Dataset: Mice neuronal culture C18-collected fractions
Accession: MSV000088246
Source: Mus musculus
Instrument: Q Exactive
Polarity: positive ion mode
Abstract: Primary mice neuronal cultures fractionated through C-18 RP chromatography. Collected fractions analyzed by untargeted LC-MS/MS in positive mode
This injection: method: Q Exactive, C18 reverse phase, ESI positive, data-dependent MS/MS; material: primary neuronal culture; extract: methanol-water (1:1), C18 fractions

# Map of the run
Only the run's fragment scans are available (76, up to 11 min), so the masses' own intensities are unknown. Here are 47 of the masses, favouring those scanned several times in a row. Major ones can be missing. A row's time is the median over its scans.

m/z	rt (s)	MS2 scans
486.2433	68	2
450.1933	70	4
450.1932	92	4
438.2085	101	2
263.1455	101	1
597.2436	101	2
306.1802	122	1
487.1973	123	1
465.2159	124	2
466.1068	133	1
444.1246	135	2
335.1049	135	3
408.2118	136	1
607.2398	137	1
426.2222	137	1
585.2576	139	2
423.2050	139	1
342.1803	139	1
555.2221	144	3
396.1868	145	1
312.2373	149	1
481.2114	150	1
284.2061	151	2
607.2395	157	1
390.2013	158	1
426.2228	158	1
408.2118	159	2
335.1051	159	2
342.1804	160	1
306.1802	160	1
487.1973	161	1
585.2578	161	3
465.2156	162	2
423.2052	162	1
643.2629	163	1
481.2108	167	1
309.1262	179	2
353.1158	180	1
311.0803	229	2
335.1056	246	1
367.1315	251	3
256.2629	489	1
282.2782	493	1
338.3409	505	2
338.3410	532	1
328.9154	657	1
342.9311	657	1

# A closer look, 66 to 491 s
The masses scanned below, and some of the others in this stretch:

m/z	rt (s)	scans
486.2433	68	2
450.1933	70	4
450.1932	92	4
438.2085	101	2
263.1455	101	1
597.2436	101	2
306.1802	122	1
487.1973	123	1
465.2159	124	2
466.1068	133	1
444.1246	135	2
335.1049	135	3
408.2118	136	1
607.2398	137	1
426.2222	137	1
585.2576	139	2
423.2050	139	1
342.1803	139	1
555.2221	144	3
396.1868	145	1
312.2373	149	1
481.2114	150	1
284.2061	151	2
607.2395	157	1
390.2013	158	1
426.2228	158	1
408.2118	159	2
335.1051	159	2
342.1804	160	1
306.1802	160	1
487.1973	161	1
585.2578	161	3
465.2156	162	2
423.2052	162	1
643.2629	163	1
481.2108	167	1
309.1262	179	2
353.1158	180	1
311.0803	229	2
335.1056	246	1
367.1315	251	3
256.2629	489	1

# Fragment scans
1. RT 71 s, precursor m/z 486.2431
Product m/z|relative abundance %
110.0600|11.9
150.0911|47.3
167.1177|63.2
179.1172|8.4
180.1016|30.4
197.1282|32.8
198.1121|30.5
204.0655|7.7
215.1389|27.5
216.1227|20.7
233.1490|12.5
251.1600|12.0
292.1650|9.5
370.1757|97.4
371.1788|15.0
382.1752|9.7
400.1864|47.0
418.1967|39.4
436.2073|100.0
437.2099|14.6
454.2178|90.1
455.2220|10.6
Likely formula C22H35N3O9 ([M+H]+, ion C22H36N3O9+). Estimated probability 0.76.
Annotated peaks:
  m/z 454.2178 C21H32N3O8+ loss of CH4O
  m/z 436.2073 C21H30N3O7+
  m/z 418.1967 C21H28N3O6+
  m/z 400.1864 C21H26N3O5+
  m/z 382.1752 C21H24N3O4+
  m/z 370.1757 C20H24N3O4+
  m/z 292.1650 C15H22N3O3+
  m/z 251.1600 C10H23N2O5+
  m/z 233.1490 C10H21N2O4+
  m/z 216.1227 C10H18NO4+
  m/z 215.1389 C10H19N2O3+
  m/z 204.0655 C11H10NO3+
  m/z 198.1121 C10H16NO3+
  m/z 197.1282 C10H17N2O2+
  m/z 180.1016 C10H14NO2+
  m/z 179.1172 C10H15N2O+
  m/z 167.1177 C9H15N2O+
  m/z 150.0911 C9H12NO+
  m/z 110.0600 C6H8NO+

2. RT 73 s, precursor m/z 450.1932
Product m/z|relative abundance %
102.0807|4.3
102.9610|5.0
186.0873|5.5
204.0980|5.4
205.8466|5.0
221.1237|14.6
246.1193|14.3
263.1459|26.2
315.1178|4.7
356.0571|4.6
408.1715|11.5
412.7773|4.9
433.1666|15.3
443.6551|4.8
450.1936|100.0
Losses from the precursor: NH3 to 433.1666. No formula scored well. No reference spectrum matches.

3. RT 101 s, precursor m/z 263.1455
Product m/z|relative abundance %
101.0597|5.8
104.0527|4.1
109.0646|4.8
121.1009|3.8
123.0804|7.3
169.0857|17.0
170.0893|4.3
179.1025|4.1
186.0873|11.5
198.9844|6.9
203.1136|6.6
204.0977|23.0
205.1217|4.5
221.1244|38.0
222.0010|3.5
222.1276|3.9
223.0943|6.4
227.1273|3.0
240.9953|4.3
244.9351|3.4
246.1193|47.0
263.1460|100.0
Likely formula C8H18N6O4 ([M+H]+, ion C8H19N6O4+). Estimated probability 0.88. Class: Organooxygen compounds.
Annotated peaks:
  m/z 263.1460 C8H19N6O4+ precursor
  m/z 246.1193 C8H16N5O4+ loss of NH3
  m/z 221.1244 C7H17N4O4+ loss of CH2N2
  m/z 204.0977 C7H14N3O4+ loss of CH5N3
  m/z 203.1136 C7H15N4O3+ loss of CH4N2O
  m/z 186.0873 C7H12N3O3+ loss of CH7N3O
  m/z 179.1025 C6H15N2O4+ loss of C2H4N4
Structure candidates for C8H18N6O4 [M+H]+, most likely first:
  30% Streptidine, NC(N)=NC1C(O)C(O)C(O)C(N=C(N)N)C1O
  5% NN=CNC1C(O)C(O)C(O)C(N=C(N)N)C1O
  65% something else

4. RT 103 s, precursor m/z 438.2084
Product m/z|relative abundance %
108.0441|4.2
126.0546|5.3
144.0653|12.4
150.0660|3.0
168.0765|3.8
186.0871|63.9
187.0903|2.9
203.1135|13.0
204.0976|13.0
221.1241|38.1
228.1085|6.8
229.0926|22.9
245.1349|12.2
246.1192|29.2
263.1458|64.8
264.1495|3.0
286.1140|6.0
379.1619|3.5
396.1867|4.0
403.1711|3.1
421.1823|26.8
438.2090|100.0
Losses from the precursor: NH3 to 421.1823. Low-mass fragments fit 168.0765 C7H10N3O2+, 144.0653 C6H10NO3+. No formula scored well. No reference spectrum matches.

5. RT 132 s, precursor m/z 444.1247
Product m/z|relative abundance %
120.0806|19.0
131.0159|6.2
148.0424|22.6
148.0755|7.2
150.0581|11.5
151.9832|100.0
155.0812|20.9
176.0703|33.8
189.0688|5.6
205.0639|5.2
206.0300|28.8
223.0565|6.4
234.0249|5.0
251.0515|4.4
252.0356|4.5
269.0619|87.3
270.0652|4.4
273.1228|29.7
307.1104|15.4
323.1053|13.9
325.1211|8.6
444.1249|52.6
Formula candidates: C18H26N3O6S2+ 0.74. Top candidate: [M+H]+ of C18H25N3O6S2. Assuming C18H26N3O6S2+: fragment formulas: 325.1211 C15H21N2O4S+, 323.1053 C15H19N2O4S+, 307.1104 C15H19N2O3S+, 273.1228 C15H17N2O3+, 252.0356 C8H14NO4S2+, 234.0249 C8H12NO3S2+, 206.0300 C7H12NO2S2+, 189.0688 C7H13N2O2S+, 176.0703 C10H10NO2+, 155.0812 C7H11N2O2+, 151.9832 C3H6NO2S2+, 150.0581 C5H12NO2S+, 148.0755 C9H10NO+, 148.0424 C5H10NO2S+, 131.0159 C5H7O2S+, 120.0806 C8H10N+. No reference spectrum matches.

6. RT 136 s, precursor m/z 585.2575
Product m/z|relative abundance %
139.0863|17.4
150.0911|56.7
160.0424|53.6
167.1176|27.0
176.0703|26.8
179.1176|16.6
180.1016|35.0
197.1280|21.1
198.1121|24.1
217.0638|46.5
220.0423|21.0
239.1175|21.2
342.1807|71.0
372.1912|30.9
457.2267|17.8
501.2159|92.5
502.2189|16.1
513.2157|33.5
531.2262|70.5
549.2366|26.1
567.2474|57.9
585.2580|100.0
Likely formula C26H40N4O9S ([M+H]+, ion C26H41N4O9S+). Estimated probability 0.86.
Annotated peaks:
  m/z 585.2580 C26H41N4O9S+ precursor
  m/z 567.2474 C26H39N4O8S+ loss of H2O
  m/z 549.2366 C26H37N4O7S+ loss of 2 H2O
  m/z 531.2262 C26H35N4O6S+ loss of 3 H2O
  m/z 372.1912 C20H26N3O4+
  m/z 342.1807 C19H24N3O3+
  m/z 220.0423 C11H10NO2S+
  m/z 198.1121 C10H16NO3+
  m/z 197.1280 C10H17N2O2+
  m/z 180.1016 C10H14NO2+
  m/z 179.1176 C10H15N2O+
  m/z 176.0703 C10H10NO2+
  m/z 167.1176 C9H15N2O+
  m/z 160.0424 C6H10NO2S+
  m/z 150.0911 C9H12NO+
  m/z 139.0863 C7H11N2O+
Structure candidates for C26H40N4O9S [M+H]+, most likely first:
  17% CC1(C)SC(C(NC(=O)Cc2ccccc2)C(=O)NCCCCNCC(=O)C(O)C(O)C(O)CO)NC1C(=O)O (in silico)
  83% something else

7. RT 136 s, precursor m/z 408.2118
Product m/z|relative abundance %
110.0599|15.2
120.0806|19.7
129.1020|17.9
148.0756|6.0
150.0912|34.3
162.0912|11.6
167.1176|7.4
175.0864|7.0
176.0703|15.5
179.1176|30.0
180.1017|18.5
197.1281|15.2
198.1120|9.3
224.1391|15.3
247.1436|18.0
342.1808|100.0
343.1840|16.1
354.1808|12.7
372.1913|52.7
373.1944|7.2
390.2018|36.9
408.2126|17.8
Ion formula probably C20H30N3O6+. This ion alone may not settle the call. Estimated probability 0.73.
Annotated peaks:
  m/z 408.2126 C20H30N3O6+ precursor
  m/z 390.2018 C20H28N3O5+ loss of H2O
  m/z 372.1913 C20H26N3O4+ loss of 2 H2O
  m/z 354.1808 C20H24N3O3+ loss of 3 H2O
  m/z 342.1808 C19H24N3O3+
  m/z 247.1436 C14H19N2O2+
  m/z 224.1391 C11H18N3O2+
  m/z 198.1120 C10H16NO3+
  m/z 197.1281 C10H17N2O2+
  m/z 180.1017 C10H14NO2+
  m/z 179.1176 C10H15N2O+
  m/z 176.0703 C10H10NO2+
  m/z 175.0864 C10H11N2O+
  m/z 167.1176 C9H15N2O+
  m/z 162.0912 C10H12NO+
  m/z 150.0912 C9H12NO+
  m/z 148.0756 C9H10NO+
  m/z 129.1020 C6H13N2O+
  m/z 120.0806 C8H10N+
  m/z 110.0599 C6H8NO+

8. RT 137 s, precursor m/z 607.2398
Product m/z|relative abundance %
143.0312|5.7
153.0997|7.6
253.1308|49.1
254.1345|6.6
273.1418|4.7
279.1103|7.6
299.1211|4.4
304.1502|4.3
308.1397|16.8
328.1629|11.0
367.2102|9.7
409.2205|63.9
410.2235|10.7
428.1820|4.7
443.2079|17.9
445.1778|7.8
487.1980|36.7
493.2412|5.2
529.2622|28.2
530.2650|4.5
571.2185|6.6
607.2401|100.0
Comes out with scan 6, and together they fit one molecule, C26H40N4O9S, as [M+H]+ there and [M+Na]+ here. The ion is then C26H40N4NaO9S+.
Annotated peaks:
  m/z 607.2401 C26H40N4NaO9S+ precursor
  m/z 529.2622 C25H38N4NaO7+ loss of CH2O2S
  m/z 328.1629 C16H23N3NaO3+
  m/z 304.1502 C12H22N3O6+
  m/z 253.1308 C14H18N2NaO+
  m/z 153.0997 C6H14N2NaO+
  m/z 143.0312 C4H8NaO4+

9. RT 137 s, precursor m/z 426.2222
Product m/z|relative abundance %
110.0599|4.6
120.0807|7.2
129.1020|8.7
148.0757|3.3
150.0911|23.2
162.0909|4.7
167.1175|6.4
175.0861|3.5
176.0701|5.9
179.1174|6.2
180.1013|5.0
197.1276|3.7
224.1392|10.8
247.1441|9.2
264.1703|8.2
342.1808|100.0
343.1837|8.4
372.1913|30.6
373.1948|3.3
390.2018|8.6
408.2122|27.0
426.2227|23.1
Likely formula C20H31N3O7 ([M+H]+, ion C20H32N3O7+). Estimated probability 0.78.
Annotated peaks:
  m/z 426.2227 C20H32N3O7+ precursor
  m/z 408.2122 C20H30N3O6+ loss of H2O
  m/z 390.2018 C20H28N3O5+ loss of 2 H2O
  m/z 372.1913 C20H26N3O4+ loss of 3 H2O
  m/z 342.1808 C19H24N3O3+
  m/z 264.1703 C14H22N3O2+
  m/z 247.1441 C14H19N2O2+
  m/z 224.1392 C11H18N3O2+
  m/z 180.1013 C10H14NO2+
  m/z 179.1174 C10H15N2O+
  m/z 176.0701 C10H10NO2+
  m/z 167.1175 C9H15N2O+
  m/z 162.0909 C10H12NO+
  m/z 150.0911 C9H12NO+
  m/z 129.1020 C6H13N2O+
  m/z 120.0807 C8H10N+
  m/z 110.0599 C6H8NO+

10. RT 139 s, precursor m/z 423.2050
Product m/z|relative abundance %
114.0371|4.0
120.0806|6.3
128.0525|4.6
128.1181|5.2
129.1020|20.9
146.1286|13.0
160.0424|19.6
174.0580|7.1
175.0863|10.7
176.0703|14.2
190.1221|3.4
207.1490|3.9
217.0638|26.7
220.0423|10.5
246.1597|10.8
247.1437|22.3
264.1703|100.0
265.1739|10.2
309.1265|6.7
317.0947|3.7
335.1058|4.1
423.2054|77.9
Likely formula C20H30N4O4S ([M+H]+, ion C20H31N4O4S+). Estimated probability 0.92.
Annotated peaks:
  m/z 423.2054 C20H31N4O4S+ precursor
  m/z 335.1058 C16H19N2O4S+ loss of C4H12N2
  m/z 309.1265 C15H21N2O3S+
  m/z 264.1703 C14H22N3O2+
  m/z 247.1437 C14H19N2O2+
  m/z 246.1597 C14H20N3O+
  m/z 220.0423 C11H10NO2S+
  m/z 176.0703 C10H10NO2+
  m/z 175.0863 C10H11N2O+
  m/z 174.0580 C7H12NO2S+
  m/z 160.0424 C6H10NO2S+
  m/z 146.1286 C6H16N3O+
  m/z 129.1020 C6H13N2O+
  m/z 128.1181 C6H14N3+
  m/z 128.0525 C6H10NS+
  m/z 120.0806 C8H10N+
Structure candidates for C20H30N4O4S [M+H]+, most likely first:
  19% CC1(C)SC(C(NC(=O)Cc2ccccc2)C(=O)NCCCCN)NC1C(=O)O (in silico)
  8% ampicilloyl-butylamine, CCCCNC(=O)C(NC(=O)C(N)c1ccccc1)C1NC(C(=O)O)C(C)(C)S1
  73% something else

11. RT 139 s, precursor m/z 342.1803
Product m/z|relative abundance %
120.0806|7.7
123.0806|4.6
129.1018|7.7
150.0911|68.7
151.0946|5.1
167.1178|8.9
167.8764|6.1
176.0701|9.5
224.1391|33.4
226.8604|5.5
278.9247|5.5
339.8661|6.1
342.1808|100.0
Ion formula probably C19H24N3O3+. Estimated probability 0.51.
Annotated peaks:
  m/z 342.1808 C19H24N3O3+ precursor
  m/z 224.1391 C11H18N3O2+
  m/z 176.0701 C10H10NO2+
  m/z 167.1178 C9H15N2O+
  m/z 150.0911 C9H12NO+
  m/z 129.1018 C6H13N2O+
  m/z 123.0806 C8H11O+
  m/z 120.0806 C8H10N+

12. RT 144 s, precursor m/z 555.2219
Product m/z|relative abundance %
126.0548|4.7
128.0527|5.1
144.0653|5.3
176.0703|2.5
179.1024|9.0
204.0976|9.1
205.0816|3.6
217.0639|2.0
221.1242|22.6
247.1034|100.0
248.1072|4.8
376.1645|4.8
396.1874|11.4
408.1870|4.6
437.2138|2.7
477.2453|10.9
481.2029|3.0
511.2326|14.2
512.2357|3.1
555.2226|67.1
Losses from the precursor: CO2 to 511.2326. Low-mass fragments fit 144.0653 C6H10NO3+. No formula scored well. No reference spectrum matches.

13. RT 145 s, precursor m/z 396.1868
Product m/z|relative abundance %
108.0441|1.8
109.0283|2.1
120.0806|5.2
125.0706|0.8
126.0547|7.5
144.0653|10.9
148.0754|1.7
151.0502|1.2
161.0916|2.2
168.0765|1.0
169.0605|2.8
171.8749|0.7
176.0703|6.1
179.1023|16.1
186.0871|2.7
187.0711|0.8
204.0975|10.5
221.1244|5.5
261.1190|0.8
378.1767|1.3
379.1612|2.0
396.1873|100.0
Likely formula C17H25N5O6 ([M+H]+, ion C17H26N5O6+). Estimated probability 0.97. Class: Carboxylic acids and derivatives.
Annotated peaks:
  m/z 396.1873 C17H26N5O6+ precursor
  m/z 379.1612 C17H23N4O6+ loss of NH3
  m/z 378.1767 C17H24N5O5+ loss of H2O
  m/z 261.1190 C9H17N4O5+
  m/z 221.1244 C7H17N4O4+
  m/z 204.0975 C7H14N3O4+
  m/z 187.0711 C7H11N2O4+
  m/z 186.0871 C7H12N3O3+
  m/z 179.1023 C6H15N2O4+
  m/z 176.0703 C10H10NO2+
  m/z 169.0605 C7H9N2O3+
  m/z 168.0765 C7H10N3O2+
  m/z 161.0916 C6H13N2O3+
  m/z 151.0502 C7H7N2O2+
  m/z 148.0754 C9H10NO+
  m/z 144.0653 C6H10NO3+
  m/z 126.0547 C6H8NO2+
  m/z 125.0706 C6H9N2O+
  m/z 120.0806 C8H10N+
  m/z 109.0283 C6H5O2+
  m/z 108.0441 C6H6NO+

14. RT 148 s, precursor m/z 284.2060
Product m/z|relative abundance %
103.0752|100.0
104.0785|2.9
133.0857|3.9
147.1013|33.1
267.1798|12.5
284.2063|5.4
Likely formula C12H26O6 ([M+NH4]+, ion C12H30NO6+). Estimated probability 0.99. Class: Organooxygen compounds.
Annotated peaks:
  m/z 284.2063 C12H30NO6+ precursor
  m/z 267.1798 C12H27O6+ loss of NH3
  m/z 147.1013 C7H15O3+
  m/z 103.0752 C5H11O2+

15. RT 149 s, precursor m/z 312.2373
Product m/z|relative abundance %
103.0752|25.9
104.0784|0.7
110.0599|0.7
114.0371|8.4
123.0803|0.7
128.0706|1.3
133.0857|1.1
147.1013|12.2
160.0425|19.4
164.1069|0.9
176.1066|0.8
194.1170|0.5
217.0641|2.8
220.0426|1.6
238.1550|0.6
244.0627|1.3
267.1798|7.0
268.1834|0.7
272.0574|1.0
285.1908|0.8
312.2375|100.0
Losses from the precursor: C2H7N to 267.1798. Low-mass fragments fit 103.0752 C5H11O2+. No formula scored well. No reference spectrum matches.

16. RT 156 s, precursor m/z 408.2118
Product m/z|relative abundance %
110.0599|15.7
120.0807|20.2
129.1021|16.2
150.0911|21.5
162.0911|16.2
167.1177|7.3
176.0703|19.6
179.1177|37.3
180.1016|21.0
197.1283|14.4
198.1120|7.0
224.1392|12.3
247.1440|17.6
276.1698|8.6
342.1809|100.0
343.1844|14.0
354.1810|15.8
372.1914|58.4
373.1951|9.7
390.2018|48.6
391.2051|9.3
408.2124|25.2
Ion formula probably C20H30N3O6+. This ion alone may not settle the call. Estimated probability 0.72.
Annotated peaks:
  m/z 408.2124 C20H30N3O6+ precursor
  m/z 390.2018 C20H28N3O5+ loss of H2O
  m/z 372.1914 C20H26N3O4+ loss of 2 H2O
  m/z 354.1810 C20H24N3O3+ loss of 3 H2O
  m/z 342.1809 C19H24N3O3+
  m/z 276.1698 C15H22N3O2+
  m/z 247.1440 C14H19N2O2+
  m/z 224.1392 C11H18N3O2+
  m/z 198.1120 C10H16NO3+
  m/z 197.1283 C10H17N2O2+
  m/z 180.1016 C10H14NO2+
  m/z 179.1177 C10H15N2O+
  m/z 176.0703 C10H10NO2+
  m/z 167.1177 C9H15N2O+
  m/z 162.0911 C10H12NO+
  m/z 150.0911 C9H12NO+
  m/z 129.1021 C6H13N2O+
  m/z 120.0807 C8H10N+
  m/z 110.0599 C6H8NO+

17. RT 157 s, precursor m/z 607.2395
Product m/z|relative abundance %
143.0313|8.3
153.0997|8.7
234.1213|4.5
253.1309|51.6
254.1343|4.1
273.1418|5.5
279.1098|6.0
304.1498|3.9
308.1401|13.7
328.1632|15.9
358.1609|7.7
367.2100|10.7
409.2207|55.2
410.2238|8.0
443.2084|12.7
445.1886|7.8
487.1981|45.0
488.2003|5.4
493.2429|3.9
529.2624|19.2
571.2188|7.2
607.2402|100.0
Likely formula C26H40N4O9S ([M+Na]+, ion C26H40N4NaO9S+). This ion alone may not settle the call. Estimated probability 0.79.
Annotated peaks:
  m/z 607.2402 C26H40N4NaO9S+ precursor
  m/z 529.2624 C25H38N4NaO7+ loss of CH2O2S
  m/z 328.1632 C16H23N3NaO3+
  m/z 304.1498 C12H22N3O6+
  m/z 253.1309 C14H18N2NaO+
  m/z 234.1213 C10H17N3NaO2+
  m/z 153.0997 C6H14N2NaO+
  m/z 143.0313 C4H8NaO4+

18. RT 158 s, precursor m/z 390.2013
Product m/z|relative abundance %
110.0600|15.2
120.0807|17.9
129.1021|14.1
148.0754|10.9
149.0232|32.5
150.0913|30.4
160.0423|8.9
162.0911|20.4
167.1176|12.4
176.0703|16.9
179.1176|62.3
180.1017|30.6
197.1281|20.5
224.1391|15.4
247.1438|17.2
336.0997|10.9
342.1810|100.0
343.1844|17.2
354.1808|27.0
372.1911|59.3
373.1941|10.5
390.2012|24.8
Losses from the precursor: H2O to 372.1911, 2 H2O to 354.1808. Formula candidates: C20H28N3O5+ 0.69. Top candidate: [M+H]+ of C20H27N3O5. Assuming C20H28N3O5+: assigned product ions: 372.1911 C20H26N3O4+, 354.1808 C20H24N3O3+, 342.1810 C19H24N3O3+, 247.1438 C14H19N2O2+, 224.1391 C11H18N3O2+, 197.1281 C10H17N2O2+, 180.1017 C10H14NO2+, 179.1176 C10H15N2O+, 176.0703 C10H10NO2+, 167.1176 C9H15N2O+, 162.0911 C10H12NO+, 150.0913 C9H12NO+, 149.0232 C8H5O3+, 148.0754 C9H10NO+, 129.1021 C6H13N2O+, 120.0807 C8H10N+, 110.0600 C6H8NO+. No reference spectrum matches.

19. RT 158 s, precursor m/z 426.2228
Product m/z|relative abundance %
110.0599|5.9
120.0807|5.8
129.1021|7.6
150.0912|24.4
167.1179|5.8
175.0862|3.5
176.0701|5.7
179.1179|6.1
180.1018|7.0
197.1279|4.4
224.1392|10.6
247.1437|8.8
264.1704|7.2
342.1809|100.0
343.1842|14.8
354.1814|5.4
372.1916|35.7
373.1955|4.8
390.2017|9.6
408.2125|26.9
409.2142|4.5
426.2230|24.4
Likely formula C20H31N3O7 ([M+H]+, ion C20H32N3O7+). Estimated probability 0.78.
Annotated peaks:
  m/z 426.2230 C20H32N3O7+ precursor
  m/z 408.2125 C20H30N3O6+ loss of H2O
  m/z 390.2017 C20H28N3O5+ loss of 2 H2O
  m/z 372.1916 C20H26N3O4+ loss of 3 H2O
  m/z 354.1814 C20H24N3O3+
  m/z 342.1809 C19H24N3O3+
  m/z 264.1704 C14H22N3O2+
  m/z 247.1437 C14H19N2O2+
  m/z 224.1392 C11H18N3O2+
  m/z 197.1279 C10H17N2O2+
  m/z 180.1018 C10H14NO2+
  m/z 179.1179 C10H15N2O+
  m/z 176.0701 C10H10NO2+
  m/z 167.1179 C9H15N2O+
  m/z 150.0912 C9H12NO+
  m/z 129.1021 C6H13N2O+
  m/z 120.0807 C8H10N+
  m/z 110.0599 C6H8NO+

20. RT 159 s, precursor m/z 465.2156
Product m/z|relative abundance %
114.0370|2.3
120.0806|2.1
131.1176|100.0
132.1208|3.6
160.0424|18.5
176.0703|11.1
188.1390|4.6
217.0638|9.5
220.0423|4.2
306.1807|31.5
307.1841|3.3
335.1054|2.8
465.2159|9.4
Likely formula C22H32N4O5S ([M+H]+, ion C22H33N4O5S+). Estimated probability 0.94. Class: Carboxylic acids and derivatives.
Annotated peaks:
  m/z 465.2159 C22H33N4O5S+ precursor
  m/z 306.1807 C16H24N3O3+
  m/z 220.0423 C11H10NO2S+
  m/z 188.1390 C8H18N3O2+
  m/z 176.0703 C10H10NO2+
  m/z 160.0424 C6H10NO2S+
  m/z 131.1176 C6H15N2O+
Structure candidates for C22H32N4O5S [M+H]+, most likely first:
  12% CC1(C)SC(C(NC(=O)Cc2ccccc2)C(=O)N2CCN(CCO)CC2)NC1C(=O)O (in silico)
  6% CC1(C)SC(C(NC(=O)Cc2ccccc2)C(=O)NCCCCCNC=O)NC1C(=O)O (in silico)
  82% something else

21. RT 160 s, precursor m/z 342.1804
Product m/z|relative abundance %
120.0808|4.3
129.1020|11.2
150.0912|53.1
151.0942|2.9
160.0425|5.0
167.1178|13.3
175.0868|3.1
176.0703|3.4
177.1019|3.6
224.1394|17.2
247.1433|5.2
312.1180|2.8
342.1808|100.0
Ion formula probably C19H24N3O3+. Estimated probability 0.51.
Annotated peaks:
  m/z 342.1808 C19H24N3O3+ precursor
  m/z 247.1433 C14H19N2O2+ loss of C5H5NO
  m/z 224.1394 C11H18N3O2+
  m/z 177.1019 C10H13N2O+
  m/z 176.0703 C10H10NO2+
  m/z 175.0868 C10H11N2O+
  m/z 167.1178 C9H15N2O+
  m/z 150.0912 C9H12NO+
  m/z 129.1020 C6H13N2O+
  m/z 120.0808 C8H10N+

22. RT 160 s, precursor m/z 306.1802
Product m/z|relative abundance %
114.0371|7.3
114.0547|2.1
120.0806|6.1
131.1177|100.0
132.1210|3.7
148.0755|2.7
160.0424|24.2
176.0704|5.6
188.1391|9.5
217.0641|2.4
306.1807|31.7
Likely formula C16H23N3O3 ([M+H]+, ion C16H24N3O3+). Estimated probability 0.98.
Annotated peaks:
  m/z 306.1807 C16H24N3O3+ precursor
  m/z 188.1391 C8H18N3O2+
  m/z 176.0704 C10H10NO2+
  m/z 131.1177 C6H15N2O+
  m/z 120.0806 C8H10N+

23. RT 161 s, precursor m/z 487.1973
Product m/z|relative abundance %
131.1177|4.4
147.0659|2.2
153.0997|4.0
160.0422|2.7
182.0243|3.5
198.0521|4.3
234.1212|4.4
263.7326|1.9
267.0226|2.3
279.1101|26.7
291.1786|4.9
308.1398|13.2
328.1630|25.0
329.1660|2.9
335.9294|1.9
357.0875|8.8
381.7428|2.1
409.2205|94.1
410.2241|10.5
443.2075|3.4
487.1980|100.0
Elutes with scan 20, and the two masses fit one molecule, C22H32N4O5S, as [M+H]+ there and [M+Na]+ here. That would make the ion C22H32N4NaO5S+.
Annotated peaks:
  m/z 487.1980 C22H32N4NaO5S+ precursor
  m/z 409.2205 C21H30N4NaO3+ loss of CH2O2S
  m/z 357.0875 C16H18N2NaO4S+
  m/z 328.1630 C16H23N3NaO3+
  m/z 234.1212 C10H17N3NaO2+
  m/z 198.0521 C10H9NNaO2+
  m/z 153.0997 C6H14N2NaO+
  m/z 131.1177 C6H15N2O+
Structure candidates for C22H32N4O5S [M+Na]+, most likely first:
  7% CC1(C)SC(C(NC(=O)Cc2ccccc2)C(=O)NCCCCCNC=O)NC1C(=O)O (in silico)
  3% CC1(C)SC(C(NC(=O)Cc2ccccc2)C(=O)N2CCN(CCO)CC2)NC1C(=O)O (in silico)
  90% something else

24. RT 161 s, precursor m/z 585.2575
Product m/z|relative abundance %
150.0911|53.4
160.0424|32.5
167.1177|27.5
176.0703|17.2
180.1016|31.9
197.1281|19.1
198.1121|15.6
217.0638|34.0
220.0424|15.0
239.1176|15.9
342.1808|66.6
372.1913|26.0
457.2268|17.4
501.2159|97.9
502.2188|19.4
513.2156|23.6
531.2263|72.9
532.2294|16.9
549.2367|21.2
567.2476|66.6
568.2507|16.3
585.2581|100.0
Elutes with scan 17, and the two masses fit one molecule, C26H40N4O9S, as [M+Na]+ there and [M+H]+ here. So this ion is probably C26H41N4O9S+.
Annotated peaks:
  m/z 585.2581 C26H41N4O9S+ precursor
  m/z 567.2476 C26H39N4O8S+ loss of H2O
  m/z 549.2367 C26H37N4O7S+ loss of 2 H2O
  m/z 531.2263 C26H35N4O6S+ loss of 3 H2O
  m/z 372.1913 C20H26N3O4+
  m/z 342.1808 C19H24N3O3+
  m/z 220.0424 C11H10NO2S+
  m/z 198.1121 C10H16NO3+
  m/z 197.1281 C10H17N2O2+
  m/z 180.1016 C10H14NO2+
  m/z 176.0703 C10H10NO2+
  m/z 167.1177 C9H15N2O+
  m/z 160.0424 C6H10NO2S+
  m/z 150.0911 C9H12NO+
Structure candidates for C26H40N4O9S [M+H]+, most likely first:
  17% CC1(C)SC(C(NC(=O)Cc2ccccc2)C(=O)NCCCCNCC(=O)C(O)C(O)C(O)CO)NC1C(=O)O (in silico)
  83% something else

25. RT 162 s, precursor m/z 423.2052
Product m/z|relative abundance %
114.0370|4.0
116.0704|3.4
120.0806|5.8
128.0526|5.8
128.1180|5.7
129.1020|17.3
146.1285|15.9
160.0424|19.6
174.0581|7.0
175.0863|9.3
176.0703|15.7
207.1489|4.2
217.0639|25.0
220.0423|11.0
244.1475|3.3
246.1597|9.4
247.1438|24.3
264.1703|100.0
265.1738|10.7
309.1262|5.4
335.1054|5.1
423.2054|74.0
Likely formula C20H30N4O4S ([M+H]+, ion C20H31N4O4S+). Estimated probability 0.92.
Annotated peaks:
  m/z 423.2054 C20H31N4O4S+ precursor
  m/z 335.1054 C16H19N2O4S+ loss of C4H12N2
  m/z 309.1262 C15H21N2O3S+
  m/z 264.1703 C14H22N3O2+
  m/z 247.1438 C14H19N2O2+
  m/z 246.1597 C14H20N3O+
  m/z 220.0423 C11H10NO2S+
  m/z 207.1489 C12H19N2O+
  m/z 176.0703 C10H10NO2+
  m/z 175.0863 C10H11N2O+
  m/z 174.0581 C7H12NO2S+
  m/z 160.0424 C6H10NO2S+
  m/z 146.1285 C6H16N3O+
  m/z 129.1020 C6H13N2O+
  m/z 128.1180 C6H14N3+
  m/z 128.0526 C6H10NS+
  m/z 120.0806 C8H10N+
Structure candidates for C20H30N4O4S [M+H]+, most likely first:
  19% CC1(C)SC(C(NC(=O)Cc2ccccc2)C(=O)NCCCCN)NC1C(=O)O (in silico)
  8% ampicilloyl-butylamine, CCCCNC(=O)C(NC(=O)C(N)c1ccccc1)C1NC(C(=O)O)C(C)(C)S1
  73% something else

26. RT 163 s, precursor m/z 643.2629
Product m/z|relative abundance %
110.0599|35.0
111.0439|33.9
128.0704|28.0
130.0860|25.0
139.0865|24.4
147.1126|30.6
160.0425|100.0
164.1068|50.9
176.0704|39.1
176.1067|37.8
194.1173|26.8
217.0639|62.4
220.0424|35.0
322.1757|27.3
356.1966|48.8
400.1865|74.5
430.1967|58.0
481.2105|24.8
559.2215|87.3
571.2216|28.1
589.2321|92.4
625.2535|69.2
Losses from the precursor: H2O to 625.2535, 3 H2O to 589.2321, C6H10O5 to 481.2105. Low-mass fragments fit 164.1068 C10H14NO+, 147.1126 C6H15N2O2+, 139.0865 C7H11N2O+, 130.0860 C6H12NO2+, 128.0704 C6H10NO2+, 111.0439 C6H7O2+, 110.0599 C6H8NO+. No formula scored well. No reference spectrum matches.

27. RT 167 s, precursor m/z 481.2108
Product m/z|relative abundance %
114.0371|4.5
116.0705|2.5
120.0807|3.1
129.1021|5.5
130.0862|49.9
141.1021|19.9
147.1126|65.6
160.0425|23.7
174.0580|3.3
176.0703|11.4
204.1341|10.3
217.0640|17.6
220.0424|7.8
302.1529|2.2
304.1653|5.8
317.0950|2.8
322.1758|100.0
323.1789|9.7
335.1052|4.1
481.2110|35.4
[M+H]+ of C22H32N4O6S; best candidate, uncertain: penicilloyl polylysine, CC1(C)SC(C(NC(=O)Cc2ccccc2)C(=O)NCCCCC(N)C(=O)O)NC1C(=O)O. Estimated probability 0.52. Class: Carboxylic acids and derivatives.
Annotated peaks:
  m/z 481.2110 C22H33N4O6S+ precursor
  m/z 335.1052 C16H19N2O4S+
  m/z 322.1758 C16H24N3O4+
  m/z 304.1653 C16H22N3O3+
  m/z 220.0424 C11H10NO2S+
  m/z 204.1341 C8H18N3O3+
  m/z 176.0703 C10H10NO2+
  m/z 160.0425 C6H10NO2S+
  m/z 147.1126 C6H15N2O2+
  m/z 141.1021 C7H13N2O+
  m/z 130.0862 C6H12NO2+
  m/z 129.1021 C6H13N2O+
  m/z 114.0371 C5H8NS+
Structure candidates for C22H32N4O6S [M+H]+, most likely first:
  52% penicilloyl polylysine, CC1(C)SC(C(NC(=O)Cc2ccccc2)C(=O)NCCCCC(N)C(=O)O)NC1C(=O)O
  48% something else

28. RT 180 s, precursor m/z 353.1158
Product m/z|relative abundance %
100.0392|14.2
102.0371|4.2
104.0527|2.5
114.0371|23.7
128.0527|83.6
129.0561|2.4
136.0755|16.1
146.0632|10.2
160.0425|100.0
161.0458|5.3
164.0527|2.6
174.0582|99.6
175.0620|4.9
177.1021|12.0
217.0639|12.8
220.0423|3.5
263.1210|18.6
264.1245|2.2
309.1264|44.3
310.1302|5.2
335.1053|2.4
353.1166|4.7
Likely formula C16H20N2O5S ([M+H]+, ion C16H21N2O5S+). Estimated probability 0.98. Class: Carboxylic acids and derivatives.
Annotated peaks:
  m/z 353.1166 C16H21N2O5S+ precursor
  m/z 309.1264 C15H21N2O3S+ loss of CO2
  m/z 263.1210 C14H19N2OS+ loss of C2H2O4
  m/z 217.0639 C8H13N2O3S+
  m/z 177.1021 C10H13N2O+
  m/z 174.0582 C7H12NO2S+
  m/z 160.0425 C6H10NO2S+
  m/z 146.0632 C6H12NOS+
  m/z 136.0755 C8H10NO+
  m/z 128.0527 C6H10NS+
  m/z 114.0371 C5H8NS+
  m/z 102.0371 C4H8NS+
  m/z 100.0392 C4H6NO2+
Structure candidates for C16H20N2O5S [M+H]+, most likely first:
  62% Benzylpenicilloic acid, CC1(C)SC(C(NC(=O)Cc2ccccc2)C(=O)O)NC1C(=O)O
  7% CC1(C)C(C(=O)O)N2C(=O)C(NC(=O)Cc3ccccc3)C2[SH]1O
  31% something else

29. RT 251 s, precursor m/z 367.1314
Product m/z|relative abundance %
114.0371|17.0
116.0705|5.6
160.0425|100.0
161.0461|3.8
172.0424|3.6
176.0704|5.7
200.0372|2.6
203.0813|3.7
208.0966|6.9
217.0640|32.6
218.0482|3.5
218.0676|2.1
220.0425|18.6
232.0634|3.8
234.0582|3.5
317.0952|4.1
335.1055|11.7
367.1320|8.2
[M+H]+ of C17H22N2O5S, probably COC(=O)C(NC(=O)Cc1ccccc1)C1NC(C(=O)O)C(C)(C)S1. Estimated probability 0.72.
Annotated peaks:
  m/z 367.1320 C17H23N2O5S+ precursor
  m/z 335.1055 C16H19N2O4S+ loss of CH4O
  m/z 317.0952 C16H17N2O3S+
  m/z 220.0425 C11H10NO2S+
  m/z 208.0966 C11H14NO3+
  m/z 176.0704 C10H10NO2+
  m/z 160.0425 C6H10NO2S+
  m/z 116.0705 C5H10NO2+
  m/z 114.0371 C5H8NS+
Structure candidates for C17H22N2O5S [M+H]+, most likely first:
  72% COC(=O)C(NC(=O)Cc1ccccc1)C1NC(C(=O)O)C(C)(C)S1
  28% something else

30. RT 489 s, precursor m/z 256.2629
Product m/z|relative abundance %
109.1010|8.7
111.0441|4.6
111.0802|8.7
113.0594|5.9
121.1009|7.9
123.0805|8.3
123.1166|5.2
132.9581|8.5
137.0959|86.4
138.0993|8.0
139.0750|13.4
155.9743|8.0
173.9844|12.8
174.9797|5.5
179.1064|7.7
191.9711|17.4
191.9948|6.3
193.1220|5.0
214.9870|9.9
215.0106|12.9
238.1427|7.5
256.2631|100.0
Formula candidates: C16H34NO+ 0.15. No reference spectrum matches.

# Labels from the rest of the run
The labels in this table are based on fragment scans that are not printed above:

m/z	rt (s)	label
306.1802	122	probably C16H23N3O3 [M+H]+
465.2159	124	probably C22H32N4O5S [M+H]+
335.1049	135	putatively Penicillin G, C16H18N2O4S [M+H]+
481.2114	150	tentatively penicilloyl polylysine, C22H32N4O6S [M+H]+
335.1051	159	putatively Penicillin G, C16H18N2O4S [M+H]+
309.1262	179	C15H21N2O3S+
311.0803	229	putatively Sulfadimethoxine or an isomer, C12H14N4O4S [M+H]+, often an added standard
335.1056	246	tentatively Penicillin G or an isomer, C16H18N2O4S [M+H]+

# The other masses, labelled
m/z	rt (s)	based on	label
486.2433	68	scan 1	probably C22H35N3O9 [M+H]+
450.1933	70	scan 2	no label
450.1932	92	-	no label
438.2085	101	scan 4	no label
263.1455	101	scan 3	probably C8H18N6O4 [M+H]+
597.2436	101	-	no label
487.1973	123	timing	probably [M+Na]+ of the molecule that gives 465.2159 (C22H32N4O5S)
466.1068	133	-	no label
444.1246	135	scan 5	no label
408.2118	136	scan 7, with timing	probably [M+H-H2O]+ of the molecule that gives 426.2222 (C20H31N3O7)
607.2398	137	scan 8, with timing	probably [M+Na]+ of the molecule that gives 585.2576 (C26H40N4O9S)
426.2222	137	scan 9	probably C20H31N3O7 [M+H]+
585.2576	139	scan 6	probably C26H40N4O9S [M+H]+
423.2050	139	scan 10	probably C20H30N4O4S [M+H]+
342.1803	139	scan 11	tentatively C19H24N3O3+
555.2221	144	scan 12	no label
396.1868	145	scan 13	probably C17H25N5O6 [M+H]+
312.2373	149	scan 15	no label
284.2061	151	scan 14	probably C12H26O6 [M+NH4]+
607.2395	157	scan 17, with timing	probably [M+Na]+ of the molecule that gives 585.2578 (C26H40N4O9S)
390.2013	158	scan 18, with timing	probably [M+H-2H2O]+ of the molecule that gives 426.2228 (C20H31N3O7)
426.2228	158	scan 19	probably C20H31N3O7 [M+H]+
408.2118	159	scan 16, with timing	probably [M+H-H2O]+ of the molecule that gives 426.2228 (C20H31N3O7)
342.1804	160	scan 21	tentatively C19H24N3O3+
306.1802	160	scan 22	probably C16H23N3O3 [M+H]+
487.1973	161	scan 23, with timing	probably [M+Na]+ of the molecule that gives 465.2156 (C22H32N4O5S)
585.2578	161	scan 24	probably C26H40N4O9S [M+H]+
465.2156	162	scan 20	probably C22H32N4O5S [M+H]+
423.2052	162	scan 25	probably C20H30N4O4S [M+H]+
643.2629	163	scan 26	no label
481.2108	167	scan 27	tentatively penicilloyl polylysine, C22H32N4O6S [M+H]+
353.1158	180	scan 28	probably C16H20N2O5S [M+H]+
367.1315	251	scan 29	likely COC(=O)C(NC(=O)Cc1ccccc1)C1NC(C(=O)O)C(C)(C)S1, C17H22N2O5S [M+H]+
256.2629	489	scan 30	no label

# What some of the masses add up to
- At 124 s, 2 masses probably come from one molecule, C22H32N4O5S: 465.2159 [M+H]+ and 487.1973 [M+Na]+.
- At 137 s, 2 masses probably come from one molecule, C20H31N3O7: 426.2222 [M+H]+ and 408.2118 [M+H-H2O]+.
- At 139 s, 2 masses probably come from one molecule, C26H40N4O9S: 585.2576 [M+H]+ and 607.2398 [M+Na]+.
- At 158 s, 3 masses probably come from one molecule, C20H31N3O7: 426.2228 [M+H]+, 408.2118 [M+H-H2O]+ and 390.2013 [M+H-2H2O]+.
- At 161 s, 2 masses probably come from one molecule, C26H40N4O9S: 585.2578 [M+H]+ and 607.2395 [M+Na]+.
- At 162 s, 2 masses probably come from one molecule, C22H32N4O5S: 465.2156 [M+H]+ and 487.1973 [M+Na]+.